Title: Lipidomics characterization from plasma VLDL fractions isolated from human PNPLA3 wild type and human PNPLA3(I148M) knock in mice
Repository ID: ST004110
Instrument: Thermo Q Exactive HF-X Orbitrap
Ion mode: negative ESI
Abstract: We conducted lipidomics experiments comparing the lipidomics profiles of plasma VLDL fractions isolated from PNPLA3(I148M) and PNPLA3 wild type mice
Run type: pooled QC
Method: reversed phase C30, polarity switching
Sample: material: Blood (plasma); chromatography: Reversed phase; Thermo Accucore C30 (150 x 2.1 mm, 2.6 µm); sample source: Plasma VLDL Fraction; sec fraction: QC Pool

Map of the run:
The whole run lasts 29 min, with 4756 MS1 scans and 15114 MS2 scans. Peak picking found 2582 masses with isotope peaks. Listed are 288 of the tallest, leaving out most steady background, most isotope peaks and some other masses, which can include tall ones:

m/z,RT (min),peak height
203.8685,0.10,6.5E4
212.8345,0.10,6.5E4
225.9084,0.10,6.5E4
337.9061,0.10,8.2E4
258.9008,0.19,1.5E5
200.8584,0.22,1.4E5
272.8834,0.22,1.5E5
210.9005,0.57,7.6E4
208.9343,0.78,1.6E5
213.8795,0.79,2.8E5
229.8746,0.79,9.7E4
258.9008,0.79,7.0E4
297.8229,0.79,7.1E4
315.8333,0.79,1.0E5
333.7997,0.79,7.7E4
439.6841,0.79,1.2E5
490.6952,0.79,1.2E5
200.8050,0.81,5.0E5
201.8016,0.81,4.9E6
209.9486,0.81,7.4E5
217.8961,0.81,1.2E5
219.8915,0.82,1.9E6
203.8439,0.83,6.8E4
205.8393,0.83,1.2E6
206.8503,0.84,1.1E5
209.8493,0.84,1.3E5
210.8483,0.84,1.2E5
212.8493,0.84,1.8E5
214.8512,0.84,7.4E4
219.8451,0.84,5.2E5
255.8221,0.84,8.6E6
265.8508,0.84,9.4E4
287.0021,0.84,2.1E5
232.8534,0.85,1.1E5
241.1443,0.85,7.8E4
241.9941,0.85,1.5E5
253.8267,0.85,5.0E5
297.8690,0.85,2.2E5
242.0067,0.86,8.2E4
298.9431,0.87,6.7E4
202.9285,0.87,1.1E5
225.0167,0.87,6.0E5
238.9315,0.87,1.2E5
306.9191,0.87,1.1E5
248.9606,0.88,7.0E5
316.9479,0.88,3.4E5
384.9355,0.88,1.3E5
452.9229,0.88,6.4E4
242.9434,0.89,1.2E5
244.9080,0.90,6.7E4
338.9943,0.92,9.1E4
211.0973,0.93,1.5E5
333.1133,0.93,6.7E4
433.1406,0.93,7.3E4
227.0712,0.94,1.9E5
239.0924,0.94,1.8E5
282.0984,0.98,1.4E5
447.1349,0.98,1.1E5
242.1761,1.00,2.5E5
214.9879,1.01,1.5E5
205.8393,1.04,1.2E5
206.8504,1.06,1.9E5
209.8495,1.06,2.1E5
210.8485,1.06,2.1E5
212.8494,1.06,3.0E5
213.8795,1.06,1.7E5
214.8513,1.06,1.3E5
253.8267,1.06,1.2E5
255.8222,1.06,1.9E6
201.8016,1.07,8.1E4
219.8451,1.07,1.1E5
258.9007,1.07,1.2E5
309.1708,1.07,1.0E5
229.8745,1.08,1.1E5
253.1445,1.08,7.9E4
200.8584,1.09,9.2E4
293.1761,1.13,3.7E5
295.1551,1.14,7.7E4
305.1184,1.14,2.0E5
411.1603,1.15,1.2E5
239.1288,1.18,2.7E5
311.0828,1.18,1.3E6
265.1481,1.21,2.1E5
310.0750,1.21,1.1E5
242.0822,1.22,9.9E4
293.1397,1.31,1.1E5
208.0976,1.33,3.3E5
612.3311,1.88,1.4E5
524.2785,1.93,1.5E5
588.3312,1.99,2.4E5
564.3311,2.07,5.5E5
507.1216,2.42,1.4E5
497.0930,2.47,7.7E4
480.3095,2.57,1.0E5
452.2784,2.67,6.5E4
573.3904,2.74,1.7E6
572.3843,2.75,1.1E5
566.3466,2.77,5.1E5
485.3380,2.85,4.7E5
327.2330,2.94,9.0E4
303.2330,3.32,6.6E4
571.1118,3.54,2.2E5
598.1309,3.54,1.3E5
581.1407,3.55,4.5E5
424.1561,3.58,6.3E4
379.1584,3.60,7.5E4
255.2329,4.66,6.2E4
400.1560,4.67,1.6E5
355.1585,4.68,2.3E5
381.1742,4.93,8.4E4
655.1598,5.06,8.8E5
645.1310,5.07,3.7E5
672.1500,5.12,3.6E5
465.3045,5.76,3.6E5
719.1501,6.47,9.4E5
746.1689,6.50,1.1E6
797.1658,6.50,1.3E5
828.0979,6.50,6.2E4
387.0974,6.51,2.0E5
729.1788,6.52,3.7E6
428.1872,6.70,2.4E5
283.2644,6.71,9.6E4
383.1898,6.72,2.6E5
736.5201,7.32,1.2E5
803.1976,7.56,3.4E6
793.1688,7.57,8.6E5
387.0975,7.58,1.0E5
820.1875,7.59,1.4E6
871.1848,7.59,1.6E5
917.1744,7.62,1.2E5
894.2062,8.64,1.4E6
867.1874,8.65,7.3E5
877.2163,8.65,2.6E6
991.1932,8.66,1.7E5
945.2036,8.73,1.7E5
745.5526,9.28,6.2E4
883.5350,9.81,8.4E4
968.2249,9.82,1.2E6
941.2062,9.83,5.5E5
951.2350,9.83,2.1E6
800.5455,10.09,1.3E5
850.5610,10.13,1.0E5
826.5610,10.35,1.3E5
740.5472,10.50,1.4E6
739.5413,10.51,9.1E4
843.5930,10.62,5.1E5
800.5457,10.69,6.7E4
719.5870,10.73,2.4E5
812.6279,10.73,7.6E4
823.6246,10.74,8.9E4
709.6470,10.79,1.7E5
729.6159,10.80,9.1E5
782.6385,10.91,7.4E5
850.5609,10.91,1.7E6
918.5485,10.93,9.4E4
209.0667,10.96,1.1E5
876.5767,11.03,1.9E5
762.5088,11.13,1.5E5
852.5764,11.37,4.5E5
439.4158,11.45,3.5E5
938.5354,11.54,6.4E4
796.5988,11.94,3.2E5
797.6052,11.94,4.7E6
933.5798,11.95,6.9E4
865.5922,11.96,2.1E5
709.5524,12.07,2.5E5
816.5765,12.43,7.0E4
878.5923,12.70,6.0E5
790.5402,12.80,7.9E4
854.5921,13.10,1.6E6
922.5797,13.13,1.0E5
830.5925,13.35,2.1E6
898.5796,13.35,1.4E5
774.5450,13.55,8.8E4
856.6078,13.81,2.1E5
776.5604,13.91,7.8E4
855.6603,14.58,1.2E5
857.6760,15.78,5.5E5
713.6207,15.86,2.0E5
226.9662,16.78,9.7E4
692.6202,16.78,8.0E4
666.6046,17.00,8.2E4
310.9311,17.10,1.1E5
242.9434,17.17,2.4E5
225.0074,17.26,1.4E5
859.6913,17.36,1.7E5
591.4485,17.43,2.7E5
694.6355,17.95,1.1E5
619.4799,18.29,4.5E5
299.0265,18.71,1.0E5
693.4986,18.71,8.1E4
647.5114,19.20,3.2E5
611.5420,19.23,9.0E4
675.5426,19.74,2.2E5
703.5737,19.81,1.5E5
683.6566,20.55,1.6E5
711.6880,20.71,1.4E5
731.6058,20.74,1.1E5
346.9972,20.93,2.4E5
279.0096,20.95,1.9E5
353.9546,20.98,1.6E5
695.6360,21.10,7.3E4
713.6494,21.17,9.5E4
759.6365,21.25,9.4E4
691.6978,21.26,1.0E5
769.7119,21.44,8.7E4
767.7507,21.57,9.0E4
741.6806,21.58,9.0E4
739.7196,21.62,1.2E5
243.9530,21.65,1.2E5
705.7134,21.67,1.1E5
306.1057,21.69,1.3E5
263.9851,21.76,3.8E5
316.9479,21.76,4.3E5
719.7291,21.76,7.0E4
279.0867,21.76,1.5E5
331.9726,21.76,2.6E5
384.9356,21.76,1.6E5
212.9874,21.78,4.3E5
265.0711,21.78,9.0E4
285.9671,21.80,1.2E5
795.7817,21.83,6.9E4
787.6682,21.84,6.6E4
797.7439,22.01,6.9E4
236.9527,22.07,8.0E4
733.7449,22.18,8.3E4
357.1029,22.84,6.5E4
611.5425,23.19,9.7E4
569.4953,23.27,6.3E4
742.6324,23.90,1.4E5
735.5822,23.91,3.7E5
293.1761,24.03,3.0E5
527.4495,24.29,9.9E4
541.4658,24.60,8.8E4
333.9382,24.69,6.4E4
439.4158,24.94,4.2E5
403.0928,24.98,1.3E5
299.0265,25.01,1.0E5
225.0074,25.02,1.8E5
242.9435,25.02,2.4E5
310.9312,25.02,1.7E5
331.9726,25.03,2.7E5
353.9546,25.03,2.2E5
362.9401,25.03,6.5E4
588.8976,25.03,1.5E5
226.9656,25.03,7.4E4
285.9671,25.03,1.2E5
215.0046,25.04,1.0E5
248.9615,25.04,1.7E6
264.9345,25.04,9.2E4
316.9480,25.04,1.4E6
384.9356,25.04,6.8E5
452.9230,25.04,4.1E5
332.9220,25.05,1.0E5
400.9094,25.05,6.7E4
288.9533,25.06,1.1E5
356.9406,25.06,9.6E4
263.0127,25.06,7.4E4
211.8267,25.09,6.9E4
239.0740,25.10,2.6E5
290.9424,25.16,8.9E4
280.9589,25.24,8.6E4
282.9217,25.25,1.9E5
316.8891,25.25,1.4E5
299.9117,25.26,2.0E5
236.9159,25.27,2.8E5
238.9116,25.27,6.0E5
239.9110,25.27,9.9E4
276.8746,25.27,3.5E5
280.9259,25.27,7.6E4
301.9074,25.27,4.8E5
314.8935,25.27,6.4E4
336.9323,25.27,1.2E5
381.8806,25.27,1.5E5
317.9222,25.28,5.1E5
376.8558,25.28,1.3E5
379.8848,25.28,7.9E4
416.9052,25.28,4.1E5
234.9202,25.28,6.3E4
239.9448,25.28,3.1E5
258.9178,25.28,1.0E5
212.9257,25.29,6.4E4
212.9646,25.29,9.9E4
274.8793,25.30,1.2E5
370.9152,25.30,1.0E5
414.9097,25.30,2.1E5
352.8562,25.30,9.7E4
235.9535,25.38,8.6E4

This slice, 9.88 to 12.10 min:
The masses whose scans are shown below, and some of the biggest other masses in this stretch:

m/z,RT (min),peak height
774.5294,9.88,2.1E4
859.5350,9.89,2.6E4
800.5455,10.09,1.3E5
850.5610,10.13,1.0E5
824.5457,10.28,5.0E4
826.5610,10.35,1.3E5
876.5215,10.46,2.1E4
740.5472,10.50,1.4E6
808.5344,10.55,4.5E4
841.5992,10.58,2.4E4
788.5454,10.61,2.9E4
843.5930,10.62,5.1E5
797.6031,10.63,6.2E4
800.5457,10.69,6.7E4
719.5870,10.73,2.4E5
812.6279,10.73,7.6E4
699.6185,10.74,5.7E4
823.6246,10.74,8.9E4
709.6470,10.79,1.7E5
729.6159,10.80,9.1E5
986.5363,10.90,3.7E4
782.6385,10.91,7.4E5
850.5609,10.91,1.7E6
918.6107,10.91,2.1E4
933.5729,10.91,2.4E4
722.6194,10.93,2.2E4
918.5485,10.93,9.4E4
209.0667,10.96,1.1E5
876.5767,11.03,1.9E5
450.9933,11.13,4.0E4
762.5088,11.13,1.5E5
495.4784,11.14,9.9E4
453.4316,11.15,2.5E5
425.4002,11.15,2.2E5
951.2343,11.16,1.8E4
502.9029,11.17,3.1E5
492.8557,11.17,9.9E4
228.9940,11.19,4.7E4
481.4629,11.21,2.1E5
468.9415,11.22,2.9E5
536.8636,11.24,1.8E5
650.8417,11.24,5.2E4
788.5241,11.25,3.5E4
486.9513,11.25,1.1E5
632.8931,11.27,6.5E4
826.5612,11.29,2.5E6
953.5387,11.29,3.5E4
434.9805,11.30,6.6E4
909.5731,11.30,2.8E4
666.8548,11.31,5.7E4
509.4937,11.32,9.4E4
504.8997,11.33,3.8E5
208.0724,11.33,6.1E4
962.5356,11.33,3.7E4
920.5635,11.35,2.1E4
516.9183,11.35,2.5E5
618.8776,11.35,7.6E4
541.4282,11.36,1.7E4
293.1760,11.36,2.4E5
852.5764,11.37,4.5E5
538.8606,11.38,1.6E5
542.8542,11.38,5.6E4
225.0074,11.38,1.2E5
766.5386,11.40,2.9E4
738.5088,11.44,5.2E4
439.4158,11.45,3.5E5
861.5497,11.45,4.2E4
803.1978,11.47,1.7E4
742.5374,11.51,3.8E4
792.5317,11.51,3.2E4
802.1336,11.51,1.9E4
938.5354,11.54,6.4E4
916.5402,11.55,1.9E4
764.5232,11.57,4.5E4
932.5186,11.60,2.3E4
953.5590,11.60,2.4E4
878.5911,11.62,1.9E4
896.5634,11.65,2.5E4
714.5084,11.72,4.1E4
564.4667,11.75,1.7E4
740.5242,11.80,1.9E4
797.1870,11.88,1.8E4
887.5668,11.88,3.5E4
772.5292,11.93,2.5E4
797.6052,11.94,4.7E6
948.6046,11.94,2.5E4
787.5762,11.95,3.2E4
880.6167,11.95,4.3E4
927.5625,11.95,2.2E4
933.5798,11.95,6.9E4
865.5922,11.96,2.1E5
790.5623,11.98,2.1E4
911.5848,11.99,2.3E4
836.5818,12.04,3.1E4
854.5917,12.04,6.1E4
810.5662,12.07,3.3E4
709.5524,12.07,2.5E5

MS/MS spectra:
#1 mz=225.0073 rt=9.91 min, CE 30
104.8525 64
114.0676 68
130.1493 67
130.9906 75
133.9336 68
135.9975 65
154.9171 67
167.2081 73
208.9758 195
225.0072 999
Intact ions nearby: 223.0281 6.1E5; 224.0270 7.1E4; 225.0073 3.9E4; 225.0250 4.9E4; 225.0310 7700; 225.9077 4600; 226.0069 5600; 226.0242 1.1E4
Tentative composition C9H6ClN2O3-. The spectrum may be mixed.

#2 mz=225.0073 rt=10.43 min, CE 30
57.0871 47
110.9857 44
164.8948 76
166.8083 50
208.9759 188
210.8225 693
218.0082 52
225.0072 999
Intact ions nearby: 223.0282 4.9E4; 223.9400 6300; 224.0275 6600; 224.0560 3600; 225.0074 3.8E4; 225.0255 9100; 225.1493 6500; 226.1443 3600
Reads as inorganic or metal-containing ion. Confidence 0.65.

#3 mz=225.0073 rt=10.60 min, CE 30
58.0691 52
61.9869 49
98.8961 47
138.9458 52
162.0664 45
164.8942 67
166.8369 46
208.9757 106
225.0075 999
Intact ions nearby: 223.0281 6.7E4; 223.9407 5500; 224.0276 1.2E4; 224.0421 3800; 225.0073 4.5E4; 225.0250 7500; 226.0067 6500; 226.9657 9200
Reads as inorganic or metal-containing ion. Confidence 0.65.

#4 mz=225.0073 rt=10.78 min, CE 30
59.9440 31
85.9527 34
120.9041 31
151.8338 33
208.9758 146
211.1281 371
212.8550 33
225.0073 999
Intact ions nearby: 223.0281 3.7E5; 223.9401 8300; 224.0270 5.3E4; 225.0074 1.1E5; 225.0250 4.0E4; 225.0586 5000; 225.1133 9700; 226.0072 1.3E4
Reads as inorganic or metal-containing ion. Confidence 0.65.

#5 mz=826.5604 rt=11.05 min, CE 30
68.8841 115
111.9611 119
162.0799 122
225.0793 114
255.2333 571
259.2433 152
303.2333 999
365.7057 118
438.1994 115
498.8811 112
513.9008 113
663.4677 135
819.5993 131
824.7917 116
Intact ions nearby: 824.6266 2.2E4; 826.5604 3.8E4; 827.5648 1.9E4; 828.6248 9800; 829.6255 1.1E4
Likely the lipid PC 36:4 (C44H80NO8P, [M+HCOO]-). Confidence 0.74.
Peaks:
225.0793 C14H11NO2-•
255.2333 C16H31O2-
259.2433 C19H31-
303.2333 C20H31O2-

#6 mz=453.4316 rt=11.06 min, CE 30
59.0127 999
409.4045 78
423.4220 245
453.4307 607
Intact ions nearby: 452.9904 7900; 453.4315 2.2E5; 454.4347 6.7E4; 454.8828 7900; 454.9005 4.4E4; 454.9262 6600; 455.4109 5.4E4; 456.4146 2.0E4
Ion formula C29H57O3-; adduct and structure open.

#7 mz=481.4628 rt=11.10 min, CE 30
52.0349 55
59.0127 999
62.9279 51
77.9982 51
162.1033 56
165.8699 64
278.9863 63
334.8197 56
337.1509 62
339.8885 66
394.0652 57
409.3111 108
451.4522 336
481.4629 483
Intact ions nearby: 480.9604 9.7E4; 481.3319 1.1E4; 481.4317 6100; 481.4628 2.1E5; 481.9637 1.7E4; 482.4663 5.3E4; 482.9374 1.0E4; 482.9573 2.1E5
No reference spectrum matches. No confident formula. Losses from the precursor: CH2O to 451.4522.

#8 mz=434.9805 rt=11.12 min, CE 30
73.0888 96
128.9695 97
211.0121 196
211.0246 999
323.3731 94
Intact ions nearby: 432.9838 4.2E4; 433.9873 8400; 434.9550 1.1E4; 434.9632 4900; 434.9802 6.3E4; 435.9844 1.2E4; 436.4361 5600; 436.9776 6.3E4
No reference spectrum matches. Candidate ion formulas, none certain: C12H7N2O16- 0.38.

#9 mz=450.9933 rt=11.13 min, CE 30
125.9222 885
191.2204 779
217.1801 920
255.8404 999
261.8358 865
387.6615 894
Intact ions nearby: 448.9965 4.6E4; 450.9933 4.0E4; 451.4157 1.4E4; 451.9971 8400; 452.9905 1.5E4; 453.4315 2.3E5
Reads as inorganic or metal-containing ion. Confidence 0.65.

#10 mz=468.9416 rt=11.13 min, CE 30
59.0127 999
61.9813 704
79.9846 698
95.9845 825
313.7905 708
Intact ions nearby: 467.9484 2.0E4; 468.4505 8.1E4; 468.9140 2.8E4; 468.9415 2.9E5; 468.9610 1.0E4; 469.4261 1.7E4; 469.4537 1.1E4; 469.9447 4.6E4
Reads as inorganic or metal-containing ion. Confidence 0.65.

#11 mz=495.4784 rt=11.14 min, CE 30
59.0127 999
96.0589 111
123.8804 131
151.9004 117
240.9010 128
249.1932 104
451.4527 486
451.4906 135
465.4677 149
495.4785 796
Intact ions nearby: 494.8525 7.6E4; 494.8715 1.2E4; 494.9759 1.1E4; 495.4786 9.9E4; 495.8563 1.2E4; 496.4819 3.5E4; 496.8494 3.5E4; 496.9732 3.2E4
Tentative composition C32H63O3-. A better scan would help confirm this.

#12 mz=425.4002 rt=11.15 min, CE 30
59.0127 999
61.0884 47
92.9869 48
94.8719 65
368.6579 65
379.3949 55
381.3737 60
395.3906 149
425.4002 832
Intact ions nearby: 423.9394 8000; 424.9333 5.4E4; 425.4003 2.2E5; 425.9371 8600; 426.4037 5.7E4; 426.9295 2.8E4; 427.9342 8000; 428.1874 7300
Ion formula C27H53O3-; adduct and structure open.

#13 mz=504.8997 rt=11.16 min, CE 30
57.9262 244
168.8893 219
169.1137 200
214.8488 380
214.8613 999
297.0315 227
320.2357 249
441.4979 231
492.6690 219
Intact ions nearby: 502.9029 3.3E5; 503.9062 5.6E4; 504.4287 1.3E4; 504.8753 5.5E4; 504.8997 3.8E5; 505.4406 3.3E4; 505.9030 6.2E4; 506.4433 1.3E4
Reads as inorganic or metal-containing ion. Confidence 0.65.

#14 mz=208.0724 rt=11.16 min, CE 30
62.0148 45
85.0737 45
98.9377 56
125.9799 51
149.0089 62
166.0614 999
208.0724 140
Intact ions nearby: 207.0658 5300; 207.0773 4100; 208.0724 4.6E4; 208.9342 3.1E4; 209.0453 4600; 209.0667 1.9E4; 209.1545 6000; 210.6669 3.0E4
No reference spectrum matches. Candidate ion formulas, none certain: C9H10N3O3- 0.09. Losses from the precursor: C2H2O to 166.0614.

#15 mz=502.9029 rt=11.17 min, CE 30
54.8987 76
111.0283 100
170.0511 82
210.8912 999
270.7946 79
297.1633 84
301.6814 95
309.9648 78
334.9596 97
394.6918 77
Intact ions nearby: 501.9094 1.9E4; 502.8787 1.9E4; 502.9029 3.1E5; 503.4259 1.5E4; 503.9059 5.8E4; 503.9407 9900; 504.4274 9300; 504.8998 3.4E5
Reads as inorganic or metal-containing ion. Confidence 0.65.

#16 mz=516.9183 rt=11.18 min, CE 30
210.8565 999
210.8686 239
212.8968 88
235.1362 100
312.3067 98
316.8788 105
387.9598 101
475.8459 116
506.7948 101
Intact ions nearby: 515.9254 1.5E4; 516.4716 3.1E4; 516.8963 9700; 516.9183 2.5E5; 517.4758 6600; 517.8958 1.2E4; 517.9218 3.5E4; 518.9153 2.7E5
Reads as inorganic or metal-containing ion. Confidence 0.65.

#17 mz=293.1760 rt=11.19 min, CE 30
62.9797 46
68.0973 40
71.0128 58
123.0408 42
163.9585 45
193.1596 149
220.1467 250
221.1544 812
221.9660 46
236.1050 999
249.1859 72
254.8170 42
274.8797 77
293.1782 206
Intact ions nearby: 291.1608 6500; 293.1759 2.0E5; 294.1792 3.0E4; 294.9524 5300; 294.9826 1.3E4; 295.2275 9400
Tentatively CC(C)(C)C1=CC(O)(CCC(=O)O)C=C(C(C)(C)C)C1=O or a related isomer (C17H26O4, [M-H]-). Confidence 0.50.
Peaks:
71.0128 C3H3O2-
193.1596 C13H21O- loss of C4H4O3
220.1467 C14H20O2-•
221.1544 C14H21O2- loss of C3H4O2
236.1050 C13H16O4-•
249.1859 C16H25O2- loss of CO2
293.1782 C17H25O4- precursor
Possible structures for C17H26O4 [M-H]- (probability):
CC(C)(C)C1=CC(O)(CCC(=O)O)C=C(C(C)(C)C)C1=O 33%
2-(3,5-ditert-butyl-4-hydroxyphenoxy)propanoic acid, CC(Oc1cc(C(C)(C)C)c(O)c(C(C)(C)C)c1)C(=O)O 10%
none of these 57%

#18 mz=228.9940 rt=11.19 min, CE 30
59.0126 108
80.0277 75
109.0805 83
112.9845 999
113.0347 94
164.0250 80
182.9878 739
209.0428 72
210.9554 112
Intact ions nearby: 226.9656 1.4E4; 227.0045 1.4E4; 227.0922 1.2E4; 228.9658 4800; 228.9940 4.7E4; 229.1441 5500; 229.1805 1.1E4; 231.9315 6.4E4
Tentative composition C4H3F6O4-. A better scan would help confirm this. Confidence 0.88.
Peaks:
112.9845 C2F3O2- loss of C2H3F3O2
182.9878 C3HF6O2- loss of CH2O2

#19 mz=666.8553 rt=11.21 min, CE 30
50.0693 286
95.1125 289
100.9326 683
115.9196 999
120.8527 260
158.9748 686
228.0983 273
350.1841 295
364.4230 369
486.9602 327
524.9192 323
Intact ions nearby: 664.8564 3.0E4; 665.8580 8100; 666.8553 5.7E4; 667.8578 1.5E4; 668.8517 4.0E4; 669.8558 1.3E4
Reads as inorganic or metal-containing ion. Confidence 0.65.

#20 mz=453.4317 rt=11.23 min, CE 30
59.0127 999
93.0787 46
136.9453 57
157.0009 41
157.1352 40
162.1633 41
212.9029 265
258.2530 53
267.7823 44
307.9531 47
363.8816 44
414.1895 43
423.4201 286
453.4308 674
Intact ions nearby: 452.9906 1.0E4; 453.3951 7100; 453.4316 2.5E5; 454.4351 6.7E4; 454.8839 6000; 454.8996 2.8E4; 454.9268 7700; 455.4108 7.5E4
Ion formula C29H57O3-; adduct and structure open. A better scan would help confirm this.

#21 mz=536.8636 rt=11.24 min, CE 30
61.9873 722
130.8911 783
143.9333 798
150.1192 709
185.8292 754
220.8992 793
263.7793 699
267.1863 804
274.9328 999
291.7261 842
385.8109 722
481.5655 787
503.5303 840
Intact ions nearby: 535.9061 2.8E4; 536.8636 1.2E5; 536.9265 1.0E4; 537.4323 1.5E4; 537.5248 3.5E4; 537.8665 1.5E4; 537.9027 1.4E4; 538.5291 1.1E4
Reads as inorganic or metal-containing ion. Confidence 0.65.

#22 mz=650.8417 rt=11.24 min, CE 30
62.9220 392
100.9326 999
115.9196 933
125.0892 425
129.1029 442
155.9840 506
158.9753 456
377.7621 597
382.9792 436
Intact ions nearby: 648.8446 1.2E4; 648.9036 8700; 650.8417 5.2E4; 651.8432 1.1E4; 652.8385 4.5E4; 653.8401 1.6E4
Reads as inorganic or metal-containing ion. Confidence 0.65.

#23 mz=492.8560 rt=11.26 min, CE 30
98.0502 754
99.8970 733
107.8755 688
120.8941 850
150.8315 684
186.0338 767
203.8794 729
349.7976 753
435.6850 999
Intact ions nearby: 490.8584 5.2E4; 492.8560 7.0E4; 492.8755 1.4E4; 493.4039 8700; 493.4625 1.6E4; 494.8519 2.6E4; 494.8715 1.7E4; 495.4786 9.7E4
Reads as inorganic or metal-containing ion. Confidence 0.65.

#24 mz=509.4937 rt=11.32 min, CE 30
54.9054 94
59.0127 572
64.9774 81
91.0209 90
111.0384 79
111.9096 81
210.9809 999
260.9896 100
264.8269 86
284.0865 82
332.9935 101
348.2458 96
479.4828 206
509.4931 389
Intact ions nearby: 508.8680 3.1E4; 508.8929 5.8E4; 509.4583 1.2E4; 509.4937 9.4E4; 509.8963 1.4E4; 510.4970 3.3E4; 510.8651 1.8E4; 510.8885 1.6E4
Ion formula C33H65O3-; adduct and structure open. A better scan would help confirm this. Much of the strong signal is not assigned to this ion.

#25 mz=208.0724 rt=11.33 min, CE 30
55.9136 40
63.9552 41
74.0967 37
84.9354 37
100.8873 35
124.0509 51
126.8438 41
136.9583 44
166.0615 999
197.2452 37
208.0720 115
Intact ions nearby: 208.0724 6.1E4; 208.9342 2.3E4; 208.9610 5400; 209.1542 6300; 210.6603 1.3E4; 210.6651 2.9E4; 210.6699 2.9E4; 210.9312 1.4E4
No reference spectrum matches. Candidate ion formulas, none certain: C9H10N3O3- 0.19. Losses from the precursor: C2H2O to 166.0615.

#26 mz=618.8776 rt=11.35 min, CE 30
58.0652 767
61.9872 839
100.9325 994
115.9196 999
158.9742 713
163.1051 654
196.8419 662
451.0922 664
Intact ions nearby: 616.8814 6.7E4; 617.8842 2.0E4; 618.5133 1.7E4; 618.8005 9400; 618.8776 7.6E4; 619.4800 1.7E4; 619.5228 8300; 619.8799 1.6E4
Reads as inorganic or metal-containing ion. Confidence 0.65.

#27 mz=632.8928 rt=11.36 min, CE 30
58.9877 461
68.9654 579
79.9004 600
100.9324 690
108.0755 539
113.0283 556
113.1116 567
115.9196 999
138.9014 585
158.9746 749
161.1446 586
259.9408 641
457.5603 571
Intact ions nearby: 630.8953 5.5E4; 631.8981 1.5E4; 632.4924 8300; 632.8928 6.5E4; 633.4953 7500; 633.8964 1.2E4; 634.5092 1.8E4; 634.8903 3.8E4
Reads as inorganic or metal-containing ion. Confidence 0.65.

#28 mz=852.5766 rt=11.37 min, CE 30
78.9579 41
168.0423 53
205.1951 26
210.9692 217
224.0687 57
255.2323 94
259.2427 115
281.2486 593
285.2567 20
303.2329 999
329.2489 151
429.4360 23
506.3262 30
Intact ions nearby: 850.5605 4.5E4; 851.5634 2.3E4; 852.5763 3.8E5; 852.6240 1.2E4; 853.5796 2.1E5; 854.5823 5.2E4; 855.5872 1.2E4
Lipid PC 38:5 (C46H82NO8P, [M+HCOO]-); chains and positions are not fixed. Confidence 0.96.
Peaks:
168.0423 C4H11NO4P-
224.0687 C7H15NO5P-
255.2323 C16H31O2-
259.2427 C19H31-
281.2486 C18H33O2-
303.2329 C20H31O2-
329.2489 C22H33O2-

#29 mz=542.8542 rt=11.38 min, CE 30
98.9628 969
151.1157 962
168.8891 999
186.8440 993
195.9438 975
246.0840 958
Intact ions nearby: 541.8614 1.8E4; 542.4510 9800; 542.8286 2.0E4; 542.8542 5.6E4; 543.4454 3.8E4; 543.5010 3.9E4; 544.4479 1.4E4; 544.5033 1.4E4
Reads as inorganic or metal-containing ion. Confidence 0.65.

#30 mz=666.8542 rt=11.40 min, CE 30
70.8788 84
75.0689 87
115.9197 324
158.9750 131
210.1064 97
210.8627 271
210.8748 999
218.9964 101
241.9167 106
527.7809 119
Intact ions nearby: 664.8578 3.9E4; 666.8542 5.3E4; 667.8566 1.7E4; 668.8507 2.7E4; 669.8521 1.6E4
Reads as inorganic or metal-containing ion. Confidence 0.65.

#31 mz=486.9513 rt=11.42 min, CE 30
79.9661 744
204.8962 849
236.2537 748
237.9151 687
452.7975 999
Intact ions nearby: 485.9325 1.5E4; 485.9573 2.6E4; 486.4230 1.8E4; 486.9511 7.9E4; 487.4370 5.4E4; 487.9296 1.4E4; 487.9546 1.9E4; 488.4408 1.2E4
Reads as inorganic or metal-containing ion. Confidence 0.65.

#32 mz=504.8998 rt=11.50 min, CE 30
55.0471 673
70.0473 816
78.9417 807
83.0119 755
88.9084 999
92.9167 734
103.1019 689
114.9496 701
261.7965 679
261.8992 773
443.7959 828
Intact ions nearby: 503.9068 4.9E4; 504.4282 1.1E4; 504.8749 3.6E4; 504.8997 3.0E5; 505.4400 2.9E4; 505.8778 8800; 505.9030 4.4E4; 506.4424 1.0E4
Reads as inorganic or metal-containing ion. Confidence 0.65.

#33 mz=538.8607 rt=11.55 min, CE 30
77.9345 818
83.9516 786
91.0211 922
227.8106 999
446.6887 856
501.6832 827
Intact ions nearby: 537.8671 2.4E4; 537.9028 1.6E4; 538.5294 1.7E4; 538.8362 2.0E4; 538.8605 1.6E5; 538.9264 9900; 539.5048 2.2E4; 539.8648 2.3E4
Reads as inorganic or metal-containing ion. Confidence 0.65.

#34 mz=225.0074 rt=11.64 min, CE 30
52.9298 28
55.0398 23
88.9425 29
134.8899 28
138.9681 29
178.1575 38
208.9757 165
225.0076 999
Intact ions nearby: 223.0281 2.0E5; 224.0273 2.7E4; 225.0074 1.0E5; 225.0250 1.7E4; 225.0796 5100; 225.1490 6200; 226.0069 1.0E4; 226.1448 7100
Reads as inorganic or metal-containing ion. Confidence 0.65.

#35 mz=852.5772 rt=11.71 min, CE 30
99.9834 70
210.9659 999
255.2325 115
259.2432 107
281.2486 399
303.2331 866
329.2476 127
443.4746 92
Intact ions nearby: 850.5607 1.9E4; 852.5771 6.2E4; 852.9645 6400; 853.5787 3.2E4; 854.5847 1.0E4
Tentative composition C47H83NO10P-. Confidence 0.69.
Peaks:
255.2325 C16H31O2-
259.2432 C19H31-
281.2486 C18H33O2-
303.2331 C20H31O2-
329.2476 C22H33O2-

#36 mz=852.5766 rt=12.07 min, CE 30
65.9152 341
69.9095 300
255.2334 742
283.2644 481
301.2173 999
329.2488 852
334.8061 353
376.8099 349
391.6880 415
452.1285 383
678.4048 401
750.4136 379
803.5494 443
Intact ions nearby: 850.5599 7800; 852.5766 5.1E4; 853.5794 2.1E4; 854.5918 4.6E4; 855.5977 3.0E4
Likely the lipid PC 38:5 (C46H82NO8P, [M+HCOO]-).

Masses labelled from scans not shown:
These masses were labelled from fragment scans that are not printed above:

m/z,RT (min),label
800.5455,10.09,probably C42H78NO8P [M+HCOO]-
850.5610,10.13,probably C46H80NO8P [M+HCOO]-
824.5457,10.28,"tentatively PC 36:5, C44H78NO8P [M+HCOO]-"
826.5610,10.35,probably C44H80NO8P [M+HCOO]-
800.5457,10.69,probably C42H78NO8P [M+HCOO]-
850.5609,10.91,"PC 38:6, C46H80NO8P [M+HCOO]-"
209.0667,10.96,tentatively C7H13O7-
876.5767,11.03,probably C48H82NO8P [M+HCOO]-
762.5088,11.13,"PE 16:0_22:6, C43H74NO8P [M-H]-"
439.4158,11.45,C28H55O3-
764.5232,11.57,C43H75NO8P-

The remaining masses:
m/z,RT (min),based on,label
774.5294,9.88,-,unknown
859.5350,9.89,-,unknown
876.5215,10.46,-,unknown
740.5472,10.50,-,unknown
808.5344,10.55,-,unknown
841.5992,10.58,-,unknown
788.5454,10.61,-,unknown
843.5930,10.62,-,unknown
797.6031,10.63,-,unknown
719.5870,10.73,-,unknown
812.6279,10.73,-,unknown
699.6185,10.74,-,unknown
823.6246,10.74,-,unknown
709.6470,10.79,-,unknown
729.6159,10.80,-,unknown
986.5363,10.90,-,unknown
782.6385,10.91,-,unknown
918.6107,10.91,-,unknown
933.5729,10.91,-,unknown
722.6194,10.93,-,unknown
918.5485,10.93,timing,probably [M+HCOO+HCOONa]- of the molecule that gives 850.5609 (PC 38:6)
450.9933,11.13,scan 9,probably an inorganic or metal-containing ion
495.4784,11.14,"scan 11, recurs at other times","tentatively C32H63O3- (perhaps background, or a peak's tail)"
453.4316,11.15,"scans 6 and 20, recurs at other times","probably C29H57O3- (perhaps background, or a peak's tail)"
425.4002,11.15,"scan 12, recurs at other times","probably C27H53O3- (perhaps background, or a peak's tail)"
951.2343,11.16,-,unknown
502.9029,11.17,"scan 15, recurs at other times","probably an inorganic or metal-containing ion (perhaps background, or a peak's tail)"
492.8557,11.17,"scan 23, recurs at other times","probably an inorganic or metal-containing ion (perhaps background, or a peak's tail)"
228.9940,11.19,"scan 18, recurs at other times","tentatively C4H3F6O4- (perhaps background, or a peak's tail)"
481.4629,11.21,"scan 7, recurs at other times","unknown (perhaps background, or a peak's tail)"
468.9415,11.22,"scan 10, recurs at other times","probably an inorganic or metal-containing ion (perhaps background, or a peak's tail)"
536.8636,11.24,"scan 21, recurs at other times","probably an inorganic or metal-containing ion (perhaps background, or a peak's tail)"
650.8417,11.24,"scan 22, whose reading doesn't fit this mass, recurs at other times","unknown (perhaps background, or a peak's tail)"
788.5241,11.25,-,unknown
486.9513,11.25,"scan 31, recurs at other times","probably an inorganic or metal-containing ion (perhaps background, or a peak's tail)"
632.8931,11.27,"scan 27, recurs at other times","probably an inorganic or metal-containing ion (perhaps background, or a peak's tail)"
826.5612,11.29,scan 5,"likely PC 36:4, C44H80NO8P [M+HCOO]-"
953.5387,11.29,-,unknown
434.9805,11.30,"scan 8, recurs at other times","unknown (perhaps background, or a peak's tail)"
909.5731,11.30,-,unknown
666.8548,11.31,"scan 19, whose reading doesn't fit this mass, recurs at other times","unknown (perhaps background, or a peak's tail)"
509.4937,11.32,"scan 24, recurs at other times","probably C33H65O3- (the spectrum may be mixed) (perhaps background, or a peak's tail)"
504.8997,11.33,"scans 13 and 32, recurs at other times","probably an inorganic or metal-containing ion (perhaps background, or a peak's tail)"
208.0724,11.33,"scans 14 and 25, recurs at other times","unknown (perhaps background, or a peak's tail)"
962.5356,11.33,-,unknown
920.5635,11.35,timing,probably [M+HCOO+HCOONa]- of the molecule that gives 852.5764 (PC 38:5)
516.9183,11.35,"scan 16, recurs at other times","probably an inorganic or metal-containing ion (perhaps background, or a peak's tail)"
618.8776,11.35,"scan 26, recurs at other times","probably an inorganic or metal-containing ion (perhaps background, or a peak's tail)"
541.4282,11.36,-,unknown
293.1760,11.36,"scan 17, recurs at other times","tentatively CC(C)(C)C1=CC(O)(CCC(=O)O)C=C(C(C)(C)C)C1=O or an isomer, C17H26O4 [M-H]-, usually a lab contaminant (perhaps background, or a peak's tail)"
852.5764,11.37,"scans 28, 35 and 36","PC 38:5, C46H82NO8P [M+HCOO]-"
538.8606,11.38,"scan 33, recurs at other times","probably an inorganic or metal-containing ion (perhaps background, or a peak's tail)"
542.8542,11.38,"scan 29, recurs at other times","probably an inorganic or metal-containing ion (perhaps background, or a peak's tail)"
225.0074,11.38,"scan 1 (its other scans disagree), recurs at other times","tentatively C9H6ClN2O3- (the spectrum may be mixed) (perhaps background, or a peak's tail)"
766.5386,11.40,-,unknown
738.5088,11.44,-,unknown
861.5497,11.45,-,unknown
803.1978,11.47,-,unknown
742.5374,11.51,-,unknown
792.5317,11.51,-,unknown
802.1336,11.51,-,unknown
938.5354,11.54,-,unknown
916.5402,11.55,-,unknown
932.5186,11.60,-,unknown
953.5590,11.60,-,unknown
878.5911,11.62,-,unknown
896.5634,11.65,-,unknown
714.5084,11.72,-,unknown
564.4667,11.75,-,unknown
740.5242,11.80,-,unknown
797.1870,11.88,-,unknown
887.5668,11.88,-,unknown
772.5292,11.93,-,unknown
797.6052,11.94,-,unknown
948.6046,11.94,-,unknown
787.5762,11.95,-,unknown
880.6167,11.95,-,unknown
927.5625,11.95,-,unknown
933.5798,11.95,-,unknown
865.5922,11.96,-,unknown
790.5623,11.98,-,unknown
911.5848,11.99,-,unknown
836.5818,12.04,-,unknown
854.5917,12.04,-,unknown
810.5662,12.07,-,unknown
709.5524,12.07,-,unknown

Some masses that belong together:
- At 10.91 min, 2 masses probably come from one molecule, PC 38:6 (C46H80NO8P): 850.5609 [M+HCOO]- and 918.5485 [M+HCOO+HCOONa]-.
- At 11.37 min, 2 masses probably come from one molecule, PC 38:5 (C46H82NO8P): 852.5764 [M+HCOO]- and 920.5635 [M+HCOO+HCOONa]-.